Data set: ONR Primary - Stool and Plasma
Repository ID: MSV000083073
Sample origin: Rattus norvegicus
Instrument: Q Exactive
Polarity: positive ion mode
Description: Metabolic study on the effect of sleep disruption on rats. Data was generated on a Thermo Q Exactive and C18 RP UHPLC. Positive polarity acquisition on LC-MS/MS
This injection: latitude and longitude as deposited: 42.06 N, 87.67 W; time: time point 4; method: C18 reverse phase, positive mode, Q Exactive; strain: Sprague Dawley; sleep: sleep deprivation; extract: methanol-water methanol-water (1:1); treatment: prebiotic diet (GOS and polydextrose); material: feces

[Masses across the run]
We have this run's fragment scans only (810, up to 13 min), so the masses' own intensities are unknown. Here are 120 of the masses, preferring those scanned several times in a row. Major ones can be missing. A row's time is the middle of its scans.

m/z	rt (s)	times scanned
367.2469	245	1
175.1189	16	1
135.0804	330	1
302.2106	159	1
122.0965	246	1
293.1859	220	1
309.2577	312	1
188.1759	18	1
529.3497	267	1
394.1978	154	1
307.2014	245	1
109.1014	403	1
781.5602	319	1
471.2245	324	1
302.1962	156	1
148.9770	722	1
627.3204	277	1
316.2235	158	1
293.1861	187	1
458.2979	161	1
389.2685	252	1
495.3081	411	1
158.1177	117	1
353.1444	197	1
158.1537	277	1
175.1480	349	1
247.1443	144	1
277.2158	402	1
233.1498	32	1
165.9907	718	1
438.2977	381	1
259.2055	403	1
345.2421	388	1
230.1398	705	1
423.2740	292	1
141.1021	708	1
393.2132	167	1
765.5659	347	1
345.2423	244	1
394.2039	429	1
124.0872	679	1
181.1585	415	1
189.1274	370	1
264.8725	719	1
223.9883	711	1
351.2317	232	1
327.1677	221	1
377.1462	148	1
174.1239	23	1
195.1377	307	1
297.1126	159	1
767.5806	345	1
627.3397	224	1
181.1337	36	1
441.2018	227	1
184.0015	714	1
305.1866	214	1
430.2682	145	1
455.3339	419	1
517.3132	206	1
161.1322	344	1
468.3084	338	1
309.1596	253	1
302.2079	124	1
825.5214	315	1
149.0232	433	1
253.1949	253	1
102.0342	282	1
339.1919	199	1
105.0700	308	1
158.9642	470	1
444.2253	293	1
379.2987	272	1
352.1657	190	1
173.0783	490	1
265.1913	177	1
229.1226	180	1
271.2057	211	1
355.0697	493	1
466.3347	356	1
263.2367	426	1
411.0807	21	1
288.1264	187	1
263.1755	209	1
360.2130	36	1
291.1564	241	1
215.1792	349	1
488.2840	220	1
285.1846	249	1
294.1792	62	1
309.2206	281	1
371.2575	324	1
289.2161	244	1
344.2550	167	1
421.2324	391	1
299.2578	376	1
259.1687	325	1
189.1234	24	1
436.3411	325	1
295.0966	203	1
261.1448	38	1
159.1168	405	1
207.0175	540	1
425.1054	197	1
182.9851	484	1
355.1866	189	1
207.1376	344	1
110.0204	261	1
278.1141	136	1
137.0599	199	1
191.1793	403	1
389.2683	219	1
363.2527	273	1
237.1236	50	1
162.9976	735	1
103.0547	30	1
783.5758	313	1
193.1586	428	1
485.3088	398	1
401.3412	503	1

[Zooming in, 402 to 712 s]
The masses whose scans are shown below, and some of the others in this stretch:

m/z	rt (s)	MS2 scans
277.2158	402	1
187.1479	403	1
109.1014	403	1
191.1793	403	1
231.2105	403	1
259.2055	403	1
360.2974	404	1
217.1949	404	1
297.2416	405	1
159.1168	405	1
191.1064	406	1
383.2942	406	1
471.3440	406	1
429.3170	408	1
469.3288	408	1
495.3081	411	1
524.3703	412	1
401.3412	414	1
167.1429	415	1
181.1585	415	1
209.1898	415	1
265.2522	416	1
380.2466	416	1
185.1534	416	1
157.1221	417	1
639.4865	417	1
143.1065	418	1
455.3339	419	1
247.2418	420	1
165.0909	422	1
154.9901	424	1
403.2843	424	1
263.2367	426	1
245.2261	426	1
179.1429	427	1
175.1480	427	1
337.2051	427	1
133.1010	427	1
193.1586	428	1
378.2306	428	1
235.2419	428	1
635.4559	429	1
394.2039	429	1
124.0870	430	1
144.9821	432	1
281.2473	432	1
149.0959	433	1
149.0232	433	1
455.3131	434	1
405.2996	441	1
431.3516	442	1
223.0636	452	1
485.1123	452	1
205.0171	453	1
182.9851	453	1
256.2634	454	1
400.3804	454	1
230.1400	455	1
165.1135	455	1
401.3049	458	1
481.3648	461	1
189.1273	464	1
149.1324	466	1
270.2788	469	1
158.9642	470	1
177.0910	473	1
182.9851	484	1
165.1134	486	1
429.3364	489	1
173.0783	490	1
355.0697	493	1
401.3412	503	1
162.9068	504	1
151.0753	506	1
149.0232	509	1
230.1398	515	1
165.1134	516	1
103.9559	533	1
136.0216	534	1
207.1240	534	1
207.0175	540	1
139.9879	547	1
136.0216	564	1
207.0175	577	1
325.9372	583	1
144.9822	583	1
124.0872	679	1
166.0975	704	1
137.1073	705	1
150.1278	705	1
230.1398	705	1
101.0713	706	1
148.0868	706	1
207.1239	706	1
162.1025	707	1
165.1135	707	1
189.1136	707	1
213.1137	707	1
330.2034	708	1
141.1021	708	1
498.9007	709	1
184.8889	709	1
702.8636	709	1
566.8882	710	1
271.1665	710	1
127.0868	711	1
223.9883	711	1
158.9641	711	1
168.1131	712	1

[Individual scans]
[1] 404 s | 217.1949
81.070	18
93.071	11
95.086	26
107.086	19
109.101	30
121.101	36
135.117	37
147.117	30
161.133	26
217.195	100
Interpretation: Ion formula C16H25+; adduct and structure open. Confidence 1.00.
Assigned peaks: 81.070 C6H9+ | 93.071 C7H9+ | 95.086 C7H11+ | 107.086 C8H11+ | 109.101 C8H13+ | 121.101 C9H13+ (loss of C7H12) | 135.117 C10H15+ (loss of C6H10) | 147.117 C11H15+ (loss of C5H10) | 161.133 C12H17+ (loss of C4H8) | 217.195 C16H25+ precursor

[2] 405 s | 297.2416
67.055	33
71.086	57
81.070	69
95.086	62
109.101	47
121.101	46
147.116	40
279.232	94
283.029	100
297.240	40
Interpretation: Ion formula C18H33O3+; adduct and structure open. Confidence 1.00.
Assigned peaks: 67.055 C5H7+ | 71.086 C5H11+ | 81.070 C6H9+ | 95.086 C7H11+ | 109.101 C8H13+ | 121.101 C9H13+ | 147.116 C11H15+ | 279.232 C18H31O2+ (loss of H2O) | 297.240 C18H33O3+ precursor

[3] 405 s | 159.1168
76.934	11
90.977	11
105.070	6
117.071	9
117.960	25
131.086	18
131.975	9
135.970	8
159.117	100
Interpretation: Ion formula C12H15+; adduct and structure open. This scan alone may not settle the call.

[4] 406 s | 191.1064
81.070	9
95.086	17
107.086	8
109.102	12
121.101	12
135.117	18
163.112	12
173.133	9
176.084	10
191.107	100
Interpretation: Ion formula C12H15O2+; adduct and structure open. Confidence 1.00.
Assigned peaks: 81.070 C6H9+ | 95.086 C7H11+ (loss of C5H4O2) | 107.086 C8H11+ (loss of C4H4O2) | 109.102 C8H13+ (loss of C4H2O2) | 121.101 C9H13+ (loss of C3H2O2) | 135.117 C10H15+ (loss of C2O2) | 163.112 C11H15O+ (loss of CO) | 176.084 C11H12O2+• | 191.107 C12H15O2+ precursor

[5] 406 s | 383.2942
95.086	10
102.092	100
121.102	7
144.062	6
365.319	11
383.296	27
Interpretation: Ion formula C26H39O2+; adduct and structure open. This scan alone may not settle the call. Some main peaks are unassigned, so the spectrum may be mixed.

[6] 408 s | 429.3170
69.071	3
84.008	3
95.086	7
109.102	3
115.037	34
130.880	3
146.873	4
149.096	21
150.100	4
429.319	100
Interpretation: Tentative composition C22H46NaO6+. This scan alone may not settle the call. Confidence 0.79.
Assigned peaks: 69.071 C5H9+ | 95.086 C7H11+ | 109.102 C8H13+ | 115.037 C3H8NaO3+ | 149.096 C10H13O+ | 429.319 C22H46NaO6+ precursor

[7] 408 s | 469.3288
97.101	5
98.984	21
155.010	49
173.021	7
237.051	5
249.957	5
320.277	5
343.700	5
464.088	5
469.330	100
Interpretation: Tentative composition C23H50O7P+. Confidence 0.56.
Assigned peaks: 97.101 C7H13+ | 98.984 H4O4P+ | 155.010 C3H8O5P+ | 173.021 C3H10O6P+ | 469.330 C23H50O7P+ precursor

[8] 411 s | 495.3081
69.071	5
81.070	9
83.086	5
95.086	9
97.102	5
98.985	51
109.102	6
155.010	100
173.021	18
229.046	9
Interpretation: Ion C24H48O8P+, likely [M+H]+ of C24H47O8P; structure open. Confidence 0.99.
Assigned peaks: 69.071 C5H9+ | 81.070 C6H9+ | 83.086 C6H11+ | 95.086 C7H11+ | 97.102 C7H13+ | 98.985 H4O4P+ | 109.102 C8H13+ | 155.010 C3H8O5P+ | 173.021 C3H10O6P+

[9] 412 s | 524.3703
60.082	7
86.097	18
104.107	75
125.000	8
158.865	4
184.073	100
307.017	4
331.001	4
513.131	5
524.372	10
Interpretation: lysophosphatidylcholine; LPC 18:0; C26H54NO7P; [M+H]+. Branching and the place of the chain on the backbone are not determined.
Assigned peaks: 60.082 C3H10N+ | 86.097 C5H12N+ | 104.107 C5H14NO+ | 125.000 C2H6O4P+ | 184.073 C5H15NO4P+ | 524.372 C26H55NO7P+ precursor

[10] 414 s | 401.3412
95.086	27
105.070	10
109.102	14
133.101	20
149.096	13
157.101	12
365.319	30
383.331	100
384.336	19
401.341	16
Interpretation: [M+H]+ of C27H44O2; a weak lead is 7-Oxocholesterol, CC(C)CCCC(C)C1CCC2C3C(=O)C=C4CC(O)CCC4(C)C3CCC12C or something close to it. Confidence 0.53. Class: Steroids and steroid derivatives.
Structure candidates for C27H44O2 [M+H]+, most likely first: 0.15 7-Oxocholesterol, CC(C)CCCC(C)C1CCC2C3C(=O)C=C4CC(O)CCC4(C)C3CCC12C | 0.12 alfacalcidol, C=C1C(=CC=C2CCCC3(C)C2CCC3C(C)CCCC(C)C)CC(O)CC1O | 0.06 cholesta-5,7-dien-3beta,25-diol, CC(CCCC(C)(C)O)C1CCC2C3=CC=C4CC(O)CCC4(C)C3CCC21C | 0.04 C=C1CCC(O)CC1=CC=C1CC(O)CC2(C)C1CCC2C(C)CCCC(C)C | 0.04 cholesta-5,7-dien-3beta,4beta-diol, CC(C)CCCC(C)C1CCC2C3=CC=C4C(O)C(O)CCC4(C)C3CCC21C | 0.59 not listed
Assigned peaks: 95.086 C7H11+ | 105.070 C8H9+ | 109.102 C8H13+ | 133.101 C10H13+ | 149.096 C10H13O+ | 157.101 C12H13+ | 383.331 C27H43O+ (loss of H2O) | 401.341 C27H45O2+ precursor

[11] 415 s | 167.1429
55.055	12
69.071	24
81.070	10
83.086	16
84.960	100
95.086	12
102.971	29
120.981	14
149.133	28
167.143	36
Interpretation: Ion formula C11H19O+; adduct and structure open. Some main peaks are unassigned, so the spectrum may be mixed.

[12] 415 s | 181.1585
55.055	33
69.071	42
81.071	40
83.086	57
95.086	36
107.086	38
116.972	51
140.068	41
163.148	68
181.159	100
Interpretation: Ion formula C12H21O+; adduct and structure open. Confidence 1.00.
Assigned peaks: 55.055 C4H7+ | 69.071 C5H9+ | 81.071 C6H9+ | 83.086 C6H11+ (loss of C6H10O) | 95.086 C7H11+ (loss of C5H10O) | 107.086 C8H11+ (loss of C4H10O) | 163.148 C12H19+ (loss of H2O) | 181.159 C12H21O+ precursor

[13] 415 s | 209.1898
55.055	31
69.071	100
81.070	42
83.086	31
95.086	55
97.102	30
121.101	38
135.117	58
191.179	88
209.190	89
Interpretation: Ion formula C14H25O+; adduct and structure open. Confidence 1.00. Class: Fatty Acyls.
Assigned peaks: 55.055 C4H7+ | 69.071 C5H9+ | 81.070 C6H9+ | 83.086 C6H11+ | 95.086 C7H11+ | 97.102 C7H13+ | 121.101 C9H13+ (loss of C5H12O) | 135.117 C10H15+ (loss of C4H10O) | 191.179 C14H23+ (loss of H2O) | 209.190 C14H25O+ precursor

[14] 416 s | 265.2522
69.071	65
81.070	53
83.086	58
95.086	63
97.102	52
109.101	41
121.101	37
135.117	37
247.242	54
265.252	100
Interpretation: C18H34O2, seen as [M+H-H2O]+: FA 18:1. Belongs to fatty acid.
Assigned peaks: 69.071 C5H9+ | 81.070 C6H9+ | 83.086 C6H11+ | 95.086 C7H11+ | 97.102 C7H13+ | 109.101 C8H13+ | 121.101 C9H13+ | 135.117 C10H15+ | 247.242 C18H31+ (loss of H2O) | 265.252 C18H33O+ precursor

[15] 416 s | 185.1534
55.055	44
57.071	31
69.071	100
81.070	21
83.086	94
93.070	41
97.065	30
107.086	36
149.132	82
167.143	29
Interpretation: [M+H]+ of C11H20O2; probably delta-Undecalactone, CCCCCCC1CCCC(=O)O1 or a near isomer. Confidence 0.80.
Structure candidates, most likely first: 0.31 delta-Undecalactone, CCCCCCC1CCCC(=O)O1 as [M+H]+ | 0.06 11-hydroxyundecanoic acid, O=C(O)CCCCCCCCCCO as [M+H-H2O]+ | 0.04 CCCCCCC1(C)CCC(=O)O1 as [M+H]+ | 0.59 not listed
Assigned peaks: 55.055 C4H7+ | 57.071 C4H9+ | 69.071 C5H9+ | 81.070 C6H9+ | 83.086 C6H11+ | 93.070 C7H9+ | 97.065 C6H9O+ (loss of C5H12O) | 107.086 C8H11+ | 149.132 C11H17+ (loss of 2 H2O) | 167.143 C11H19O+ (loss of H2O)

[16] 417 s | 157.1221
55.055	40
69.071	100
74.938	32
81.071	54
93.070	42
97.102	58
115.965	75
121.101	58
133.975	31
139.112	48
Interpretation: Ion C9H17O2+, likely [M+H]+ of C9H16O2; structure open. Confidence 0.90.
Structure candidates for C9H16O2 [M+H]+, most likely first: 0.10 Delta-nonalactone, CCCCC1CCCC(=O)O1 | 0.08 Allyl hexanoate, C=CCOC(=O)CCCCC | 0.06 Hept-trans-2-en-1-yl acetate, CCCCC=CCOC(C)=O | 0.06 8-ethyloxocan-2-one, CCC1CCCCCC(=O)O1 | 0.05 -Nonanolactone, CCCCCC1CCC(=O)O1 | 0.65 not listed
Assigned peaks: 55.055 C4H7+ | 69.071 C5H9+ (loss of C4H8O2) | 81.071 C6H9+ (loss of C3H8O2) | 93.070 C7H9+ | 97.102 C7H13+ (loss of C2H4O2) | 121.101 C9H13+ (loss of 2 H2O) | 139.112 C9H15O+ (loss of H2O)

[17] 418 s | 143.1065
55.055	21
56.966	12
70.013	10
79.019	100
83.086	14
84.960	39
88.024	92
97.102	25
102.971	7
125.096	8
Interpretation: Ion C8H15O2+, likely [M+H]+ of C8H14O2; structure open. Some main peaks are unassigned, so the spectrum may be mixed.

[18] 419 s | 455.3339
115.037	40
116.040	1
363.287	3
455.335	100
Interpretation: Ion C24H48NaO6+, likely [M+Na]+ of C24H48O6; structure open. Confidence 1.00. Class: Fatty Acyls.
Assigned peaks: 115.037 C3H8NaO3+ | 363.287 C21H40NaO3+ (loss of C3H8O3) | 455.335 C24H48NaO6+ precursor

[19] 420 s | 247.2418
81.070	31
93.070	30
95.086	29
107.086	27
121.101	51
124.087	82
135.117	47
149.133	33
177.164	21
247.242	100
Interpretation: Appears at about the same time as scan 14, and together they fit one molecule, C18H34O2, as [M+H-H2O]+ there and [M+H-2H2O]+ here. That would make the ion C18H31+.
Assigned peaks: 81.070 C6H9+ | 93.070 C7H9+ | 95.086 C7H11+ | 107.086 C8H11+ | 121.101 C9H13+ | 135.117 C10H15+ | 149.133 C11H17+ (loss of C7H14) | 177.164 C13H21+ (loss of C5H10) | 247.242 C18H31+ precursor

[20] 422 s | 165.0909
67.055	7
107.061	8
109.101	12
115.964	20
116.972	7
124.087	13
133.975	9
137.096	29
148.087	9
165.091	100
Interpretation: Tentative composition C10H13O2+.

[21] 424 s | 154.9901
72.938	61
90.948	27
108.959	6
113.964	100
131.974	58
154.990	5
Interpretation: Likely inorganic or metal-containing ion. Confidence 0.80.

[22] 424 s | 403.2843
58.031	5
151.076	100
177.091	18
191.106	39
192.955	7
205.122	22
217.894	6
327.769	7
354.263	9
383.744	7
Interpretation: Ion formula C25H39O4+; adduct and structure open. Confidence 1.00.
Assigned peaks: 151.076 C9H11O2+ | 177.091 C11H13O2+ | 191.106 C12H15O2+ | 205.122 C13H17O2+

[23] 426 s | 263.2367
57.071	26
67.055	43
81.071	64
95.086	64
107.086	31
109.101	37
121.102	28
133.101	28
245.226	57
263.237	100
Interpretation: Ion formula C18H31O+; adduct and structure open. Confidence 1.00.
Assigned peaks: 57.071 C4H9+ | 67.055 C5H7+ | 81.071 C6H9+ | 95.086 C7H11+ | 107.086 C8H11+ | 109.101 C8H13+ | 121.102 C9H13+ | 133.101 C10H13+ | 245.226 C18H29+ (loss of H2O) | 263.237 C18H31O+ precursor

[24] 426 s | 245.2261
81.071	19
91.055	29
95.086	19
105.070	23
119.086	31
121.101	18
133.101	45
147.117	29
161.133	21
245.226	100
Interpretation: Ion formula C18H29+; adduct and structure open. Confidence 1.00.
Assigned peaks: 81.071 C6H9+ | 91.055 C7H7+ | 95.086 C7H11+ | 105.070 C8H9+ | 119.086 C9H11+ | 121.101 C9H13+ | 133.101 C10H13+ | 147.117 C11H15+ (loss of C7H14) | 161.133 C12H17+ (loss of C6H12) | 245.226 C18H29+ precursor

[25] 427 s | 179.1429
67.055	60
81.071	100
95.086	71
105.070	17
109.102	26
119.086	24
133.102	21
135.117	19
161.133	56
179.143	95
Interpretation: Ion formula C12H19O+; adduct and structure open. Confidence 1.00.
Assigned peaks: 67.055 C5H7+ | 81.071 C6H9+ (loss of C6H10O) | 95.086 C7H11+ (loss of C5H8O) | 105.070 C8H9+ (loss of C4H10O) | 109.102 C8H13+ (loss of C4H6O) | 119.086 C9H11+ (loss of C3H8O) | 133.102 C10H13+ (loss of C2H6O) | 135.117 C10H15+ (loss of C2H4O) | 161.133 C12H17+ (loss of H2O) | 179.143 C12H19O+ precursor

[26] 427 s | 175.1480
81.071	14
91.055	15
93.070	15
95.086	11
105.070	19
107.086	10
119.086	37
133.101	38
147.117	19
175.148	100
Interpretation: Ion formula C13H19+; adduct and structure open. Confidence 1.00.
Assigned peaks: 81.071 C6H9+ (loss of C7H10) | 91.055 C7H7+ (loss of C6H12) | 93.070 C7H9+ (loss of C6H10) | 95.086 C7H11+ (loss of C6H8) | 105.070 C8H9+ (loss of C5H10) | 107.086 C8H11+ (loss of C5H8) | 119.086 C9H11+ (loss of C4H8) | 133.101 C10H13+ (loss of C3H6) | 147.117 C11H15+ (loss of C2H4) | 175.148 C13H19+ precursor

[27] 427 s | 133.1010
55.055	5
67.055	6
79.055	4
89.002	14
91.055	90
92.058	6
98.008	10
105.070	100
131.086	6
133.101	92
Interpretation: Ion formula C10H13+; adduct and structure open. Confidence 1.00.
Assigned peaks: 55.055 C4H7+ (loss of C6H6) | 67.055 C5H7+ (loss of C5H6) | 79.055 C6H7+ (loss of C4H6) | 91.055 C7H7+ (loss of C3H6) | 105.070 C8H9+ (loss of C2H4) | 133.101 C10H13+ precursor

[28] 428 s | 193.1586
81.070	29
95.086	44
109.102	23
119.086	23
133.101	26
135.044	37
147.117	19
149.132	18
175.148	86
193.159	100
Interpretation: Ion formula C13H21O+; adduct and structure open. Confidence 1.00.
Assigned peaks: 81.070 C6H9+ | 95.086 C7H11+ (loss of C6H10O) | 109.102 C8H13+ (loss of C5H8O) | 119.086 C9H11+ (loss of C4H10O) | 133.101 C10H13+ (loss of C3H8O) | 147.117 C11H15+ (loss of C2H6O) | 149.132 C11H17+ (loss of C2H4O) | 175.148 C13H19+ (loss of H2O) | 193.159 C13H21O+ precursor

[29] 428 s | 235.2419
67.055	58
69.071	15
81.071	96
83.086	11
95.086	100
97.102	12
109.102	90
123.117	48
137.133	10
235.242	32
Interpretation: Ion formula C17H31+; adduct and structure open. Confidence 1.00.
Structure candidates, most likely first: 0.12 heptadeca-8,10-dien-7-ol, CCCCCCC=CC=CC(O)CCCCCC as [M+H-H2O]+ | 0.12 heptadeca-9,11-dien-8-ol, CCCCCC=CC=CC(O)CCCCCCC as [M+H-H2O]+ | 0.12 heptadeca-7,9-dien-6-ol, CCCCCCCC=CC=CC(O)CCCCC as [M+H-H2O]+ | 0.08 3Z,6Z,9Z-Heptadecatriene, CCC=CCC=CCC=CCCCCCCC as [M+H]+ | 0.56 not listed
Assigned peaks: 67.055 C5H7+ | 69.071 C5H9+ | 81.071 C6H9+ | 83.086 C6H11+ | 95.086 C7H11+ | 97.102 C7H13+ | 109.102 C8H13+ | 123.117 C9H15+ | 137.133 C10H17+ (loss of C7H14) | 235.242 C17H31+ precursor

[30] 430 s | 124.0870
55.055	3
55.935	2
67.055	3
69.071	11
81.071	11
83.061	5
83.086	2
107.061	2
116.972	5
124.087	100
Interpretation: Ion formula C6H10N3+; adduct and structure open. Confidence 1.00.
Assigned peaks: 55.055 C4H7+ (loss of C2H3N3) | 67.055 C5H7+ (loss of CH3N3) | 69.071 C5H9+ (loss of CHN3) | 83.061 C4H7N2+ (loss of C2H3N) | 107.061 C6H7N2+ (loss of NH3) | 124.087 C6H10N3+ precursor

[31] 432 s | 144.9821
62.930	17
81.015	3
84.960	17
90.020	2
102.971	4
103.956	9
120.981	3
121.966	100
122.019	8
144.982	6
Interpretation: Reads as iron adduct ion (FeC3H7NO2+). Confidence 0.97.

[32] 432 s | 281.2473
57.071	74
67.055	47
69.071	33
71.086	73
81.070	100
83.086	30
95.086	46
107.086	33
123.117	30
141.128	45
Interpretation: Ion formula C18H33O2+; adduct and structure open. Confidence 1.00. Class: Fatty Acyls.
Assigned peaks: 57.071 C4H9+ | 67.055 C5H7+ | 69.071 C5H9+ | 71.086 C5H11+ | 81.070 C6H9+ | 83.086 C6H11+ | 95.086 C7H11+ | 107.086 C8H11+ | 123.117 C9H15+ | 141.128 C9H17O+

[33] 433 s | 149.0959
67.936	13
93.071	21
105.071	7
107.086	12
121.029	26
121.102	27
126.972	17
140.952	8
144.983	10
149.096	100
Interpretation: Ion formula C10H13O+; adduct and structure open.

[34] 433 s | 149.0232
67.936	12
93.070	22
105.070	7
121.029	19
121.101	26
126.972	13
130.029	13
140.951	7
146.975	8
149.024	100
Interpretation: Tentative composition C8H5O3+.

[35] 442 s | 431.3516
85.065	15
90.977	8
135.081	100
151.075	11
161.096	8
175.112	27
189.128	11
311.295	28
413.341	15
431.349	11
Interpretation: Ion formula C28H47O3+; adduct and structure open. Confidence 0.99.
Assigned peaks: 85.065 C5H9O+ | 135.081 C9H11O+ | 151.075 C9H11O2+ | 161.096 C11H13O+ | 175.112 C12H15O+ | 189.128 C13H17O+ | 311.295 C20H39O2+ | 413.341 C28H45O2+ (loss of H2O) | 431.349 C28H47O3+ precursor

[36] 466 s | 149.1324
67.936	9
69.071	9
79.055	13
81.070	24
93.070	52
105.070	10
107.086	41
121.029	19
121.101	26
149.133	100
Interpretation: Ion formula C11H17+; adduct and structure open. Confidence 1.00.
Assigned peaks: 69.071 C5H9+ (loss of C6H8) | 79.055 C6H7+ (loss of C5H10) | 81.070 C6H9+ (loss of C5H8) | 93.070 C7H9+ (loss of C4H8) | 105.070 C8H9+ (loss of C3H8) | 107.086 C8H11+ (loss of C3H6) | 121.101 C9H13+ (loss of C2H4) | 149.133 C11H17+ precursor

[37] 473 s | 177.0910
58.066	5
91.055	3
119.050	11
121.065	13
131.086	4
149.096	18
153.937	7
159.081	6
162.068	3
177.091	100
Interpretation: Ion formula C11H13O2+; adduct and structure open. Confidence 1.00.
Assigned peaks: 91.055 C7H7+ (loss of C4H6O2) | 119.050 C8H7O+ (loss of C3H6O) | 121.065 C8H9O+ (loss of C3H4O) | 131.086 C10H11+ (loss of CH2O2) | 149.096 C10H13O+ (loss of CO) | 159.081 C11H11O+ (loss of H2O) | 162.068 C10H10O2+• | 177.091 C11H13O2+ precursor

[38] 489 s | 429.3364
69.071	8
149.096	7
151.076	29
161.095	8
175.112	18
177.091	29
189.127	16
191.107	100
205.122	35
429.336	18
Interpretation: Ion formula C28H45O3+; adduct and structure open. Confidence 1.00. Class: Prenol lipids.
Assigned peaks: 69.071 C5H9+ | 149.096 C10H13O+ | 151.076 C9H11O2+ | 175.112 C12H15O+ | 177.091 C11H13O2+ | 189.127 C13H17O+ | 191.107 C12H15O2+ | 205.122 C13H17O2+ | 429.336 C28H45O3+ precursor

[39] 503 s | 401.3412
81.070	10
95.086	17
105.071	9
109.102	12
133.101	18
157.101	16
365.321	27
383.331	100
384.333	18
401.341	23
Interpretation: Ion formula C27H45O2+; adduct and structure open. Confidence 1.00. Class: Steroids and steroid derivatives.
Assigned peaks: 81.070 C6H9+ | 95.086 C7H11+ | 105.071 C8H9+ | 109.102 C8H13+ | 133.101 C10H13+ | 157.101 C12H13+ | 365.321 C27H41+ (loss of 2 H2O) | 383.331 C27H43O+ (loss of H2O) | 401.341 C27H45O2+ precursor

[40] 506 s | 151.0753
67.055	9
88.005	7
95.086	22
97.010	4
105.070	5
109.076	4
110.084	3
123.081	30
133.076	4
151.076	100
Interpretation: Ion formula C9H11O2+; adduct and structure open. Confidence 0.99.
Assigned peaks: 67.055 C5H7+ (loss of C4H4O2) | 95.086 C7H11+ (loss of C2O2) | 105.070 C8H9+ (loss of CH2O2) | 123.081 C8H11O+ (loss of CO) | 151.076 C9H11O2+ precursor

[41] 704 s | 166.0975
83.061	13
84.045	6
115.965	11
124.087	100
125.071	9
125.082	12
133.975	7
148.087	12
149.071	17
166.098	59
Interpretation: Ion formula C8H12N3O+; adduct and structure open. Confidence 0.99.
Assigned peaks: 83.061 C4H7N2+ (loss of C4H5NO) | 84.045 C4H6NO+ (loss of C4H6N2) | 124.087 C6H10N3+ (loss of C2H2O) | 125.071 C6H9N2O+ (loss of C2H3N) | 148.087 C8H10N3+ (loss of H2O) | 149.071 C8H9N2O+ (loss of NH3) | 166.098 C8H12N3O+ precursor

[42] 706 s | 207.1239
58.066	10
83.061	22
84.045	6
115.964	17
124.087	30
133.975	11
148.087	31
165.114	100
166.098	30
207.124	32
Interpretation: Ion formula C10H15N4O+; adduct and structure open. Confidence 1.00.
Assigned peaks: 58.066 C3H8N+ | 83.061 C4H7N2+ | 84.045 C4H6NO+ | 124.087 C6H10N3+ (loss of C4H5NO) | 148.087 C8H10N3+ (loss of C2H5NO) | 165.114 C8H13N4+ (loss of C2H2O) | 166.098 C8H12N3O+ (loss of C2H3N) | 207.124 C10H15N4O+ precursor

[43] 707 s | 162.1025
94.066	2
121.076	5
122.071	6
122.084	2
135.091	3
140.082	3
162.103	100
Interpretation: Ion formula C9H12N3+; adduct and structure open. Confidence 1.00.
Assigned peaks: 94.066 C6H8N+ (loss of C3H4N2) | 121.076 C7H9N2+ (loss of C2H3N) | 122.071 C6H8N3+ (loss of C3H4) | 122.084 C7H10N2+• | 135.091 C8H11N2+ (loss of HCN) | 162.103 C9H12N3+ precursor

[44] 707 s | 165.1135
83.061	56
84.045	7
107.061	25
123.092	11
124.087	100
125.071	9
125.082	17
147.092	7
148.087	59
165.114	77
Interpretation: Ion formula C8H13N4+; adduct and structure open. Confidence 1.00.
Assigned peaks: 83.061 C4H7N2+ (loss of C4H6N2) | 107.061 C6H7N2+ (loss of C2H6N2) | 123.092 C7H11N2+ (loss of CH2N2) | 124.087 C6H10N3+ (loss of C2H3N) | 125.082 C5H9N4+ (loss of C3H4) | 148.087 C8H10N3+ (loss of NH3) | 165.114 C8H13N4+ precursor

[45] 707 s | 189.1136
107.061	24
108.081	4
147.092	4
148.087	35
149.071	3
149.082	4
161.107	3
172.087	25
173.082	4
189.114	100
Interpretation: Ion formula C10H13N4+; adduct and structure open. Confidence 1.00.
Assigned peaks: 107.061 C6H7N2+ (loss of C4H6N2) | 108.081 C7H10N+ (loss of C3H3N3) | 147.092 C9H11N2+ (loss of CH2N2) | 148.087 C8H10N3+ (loss of C2H3N) | 149.082 C7H9N4+ (loss of C3H4) | 172.087 C10H10N3+ (loss of NH3) | 173.082 C9H9N4+ (loss of CH4) | 189.114 C10H13N4+ precursor

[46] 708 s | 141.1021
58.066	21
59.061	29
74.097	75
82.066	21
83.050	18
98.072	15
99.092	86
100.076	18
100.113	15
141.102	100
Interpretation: Ion formula C7H13N2O+; adduct and structure open. Confidence 1.00.
Assigned peaks: 58.066 C3H8N+ (loss of C4H5NO) | 59.061 C2H7N2+ (loss of C5H6O) | 74.097 C4H12N+ (loss of C3HNO) | 82.066 C5H8N+ (loss of C2H5NO) | 83.050 C5H7O+ (loss of C2H6N2) | 99.092 C5H11N2+ (loss of C2H2O) | 100.076 C5H10NO+ (loss of C2H3N) | 141.102 C7H13N2O+ precursor

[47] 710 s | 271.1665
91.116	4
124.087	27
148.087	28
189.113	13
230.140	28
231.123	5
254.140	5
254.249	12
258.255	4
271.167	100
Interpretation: Ion formula C14H19N6+; adduct and structure open. Another ion of the same compound would help confirm this. Confidence 0.96.
Assigned peaks: 124.087 C6H10N3+ | 148.087 C8H10N3+ | 189.113 C10H13N4+ (loss of C4H6N2) | 230.140 C12H16N5+ (loss of C2H3N) | 254.140 C14H16N5+ (loss of NH3) | 271.167 C14H19N6+ precursor

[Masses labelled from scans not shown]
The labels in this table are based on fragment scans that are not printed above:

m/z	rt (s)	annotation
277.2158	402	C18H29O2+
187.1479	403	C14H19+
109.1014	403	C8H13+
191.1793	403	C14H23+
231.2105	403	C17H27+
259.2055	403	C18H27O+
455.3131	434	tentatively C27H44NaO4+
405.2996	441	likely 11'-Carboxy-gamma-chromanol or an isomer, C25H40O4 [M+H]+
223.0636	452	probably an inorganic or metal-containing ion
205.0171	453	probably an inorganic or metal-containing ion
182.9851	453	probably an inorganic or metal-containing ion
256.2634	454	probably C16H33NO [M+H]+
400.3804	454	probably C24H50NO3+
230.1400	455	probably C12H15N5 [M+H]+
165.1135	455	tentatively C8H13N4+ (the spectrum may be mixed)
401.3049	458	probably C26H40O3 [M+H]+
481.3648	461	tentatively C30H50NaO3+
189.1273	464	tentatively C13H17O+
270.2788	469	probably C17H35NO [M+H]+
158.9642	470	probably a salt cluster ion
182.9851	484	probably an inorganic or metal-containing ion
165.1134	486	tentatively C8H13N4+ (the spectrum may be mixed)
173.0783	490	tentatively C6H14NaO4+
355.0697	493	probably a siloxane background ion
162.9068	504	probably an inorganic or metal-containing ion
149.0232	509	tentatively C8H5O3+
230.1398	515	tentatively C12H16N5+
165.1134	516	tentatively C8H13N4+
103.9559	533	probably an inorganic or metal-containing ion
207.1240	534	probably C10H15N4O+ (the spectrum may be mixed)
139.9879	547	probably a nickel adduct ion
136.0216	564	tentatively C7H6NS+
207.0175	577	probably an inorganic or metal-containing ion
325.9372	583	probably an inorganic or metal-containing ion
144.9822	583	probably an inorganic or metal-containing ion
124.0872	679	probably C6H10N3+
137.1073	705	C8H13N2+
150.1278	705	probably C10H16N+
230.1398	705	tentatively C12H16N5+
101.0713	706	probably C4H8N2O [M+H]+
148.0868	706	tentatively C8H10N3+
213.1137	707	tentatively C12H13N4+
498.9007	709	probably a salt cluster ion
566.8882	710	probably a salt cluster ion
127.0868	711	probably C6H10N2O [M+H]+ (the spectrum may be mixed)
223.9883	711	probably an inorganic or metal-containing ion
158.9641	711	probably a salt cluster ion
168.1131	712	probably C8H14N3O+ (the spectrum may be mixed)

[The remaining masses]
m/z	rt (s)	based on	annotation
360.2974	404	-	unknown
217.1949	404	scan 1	C16H25+
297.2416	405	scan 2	C18H33O3+
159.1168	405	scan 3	probably C12H15+
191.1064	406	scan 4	C12H15O2+
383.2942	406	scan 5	probably C26H39O2+ (the spectrum may be mixed)
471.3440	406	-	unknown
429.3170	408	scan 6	tentatively C22H46NaO6+
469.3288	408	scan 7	tentatively C23H50O7P+
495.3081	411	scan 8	probably C24H47O8P [M+H]+
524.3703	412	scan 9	LPC 18:0, C26H54NO7P [M+H]+
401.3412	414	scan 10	tentatively 7-Oxocholesterol or an isomer, C27H44O2 [M+H]+
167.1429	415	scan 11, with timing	probably [M+H-H2O]+ of the molecule that gives 185.1534 (likely delta-Undecalactone or an isomer)
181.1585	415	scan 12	C12H21O+
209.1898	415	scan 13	C14H25O+
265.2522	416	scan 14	putatively FA 18:1, C18H34O2 [M+H-H2O]+
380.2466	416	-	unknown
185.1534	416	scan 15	likely delta-Undecalactone or an isomer, C11H20O2 [M+H]+
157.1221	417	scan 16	probably C9H16O2 [M+H]+
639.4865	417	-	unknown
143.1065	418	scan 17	probably C8H14O2 [M+H]+ (the spectrum may be mixed)
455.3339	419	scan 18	probably C24H48O6 [M+Na]+
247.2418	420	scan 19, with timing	probably [M+H-2H2O]+ of the molecule that gives 265.2522 (putatively FA 18:1)
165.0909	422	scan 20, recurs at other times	tentatively C10H13O2+ (perhaps background, or a peak's tail)
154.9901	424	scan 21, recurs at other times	probably an inorganic or metal-containing ion (perhaps background, or a peak's tail)
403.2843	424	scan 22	C25H39O4+
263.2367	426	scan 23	C18H31O+
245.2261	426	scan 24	C18H29+
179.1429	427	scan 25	C12H19O+
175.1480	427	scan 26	C13H19+
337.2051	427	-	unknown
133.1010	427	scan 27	C10H13+
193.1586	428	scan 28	C13H21O+
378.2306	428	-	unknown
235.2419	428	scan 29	C17H31+
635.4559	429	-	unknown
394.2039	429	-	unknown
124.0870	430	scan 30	C6H10N3+
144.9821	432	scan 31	probably an iron adduct ion
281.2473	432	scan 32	C18H33O2+
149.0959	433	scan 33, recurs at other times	probably C10H13O+ (perhaps background, or a peak's tail)
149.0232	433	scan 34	tentatively C8H5O3+
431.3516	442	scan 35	C28H47O3+
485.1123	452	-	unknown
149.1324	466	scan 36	C11H17+
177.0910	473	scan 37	C11H13O2+
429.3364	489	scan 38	C28H45O3+
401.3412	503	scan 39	C27H45O2+
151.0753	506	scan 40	C9H11O2+
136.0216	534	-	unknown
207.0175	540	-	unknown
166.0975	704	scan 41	C8H12N3O+
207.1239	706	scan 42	C10H15N4O+
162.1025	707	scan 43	C9H12N3+
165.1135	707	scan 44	C8H13N4+
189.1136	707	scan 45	C10H13N4+
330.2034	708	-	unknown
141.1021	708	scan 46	C7H13N2O+
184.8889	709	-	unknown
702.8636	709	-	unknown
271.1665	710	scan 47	probably C14H19N6+

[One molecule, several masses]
- At 416 s, 2 masses probably come from one molecule, putatively FA 18:1 (C18H34O2): 265.2522 [M+H-H2O]+ and 247.2418 [M+H-2H2O]+.
- At 416 s, 2 masses probably come from one molecule, likely delta-Undecalactone or an isomer (C11H20O2): 185.1534 [M+H]+ and 167.1429 [M+H-H2O]+.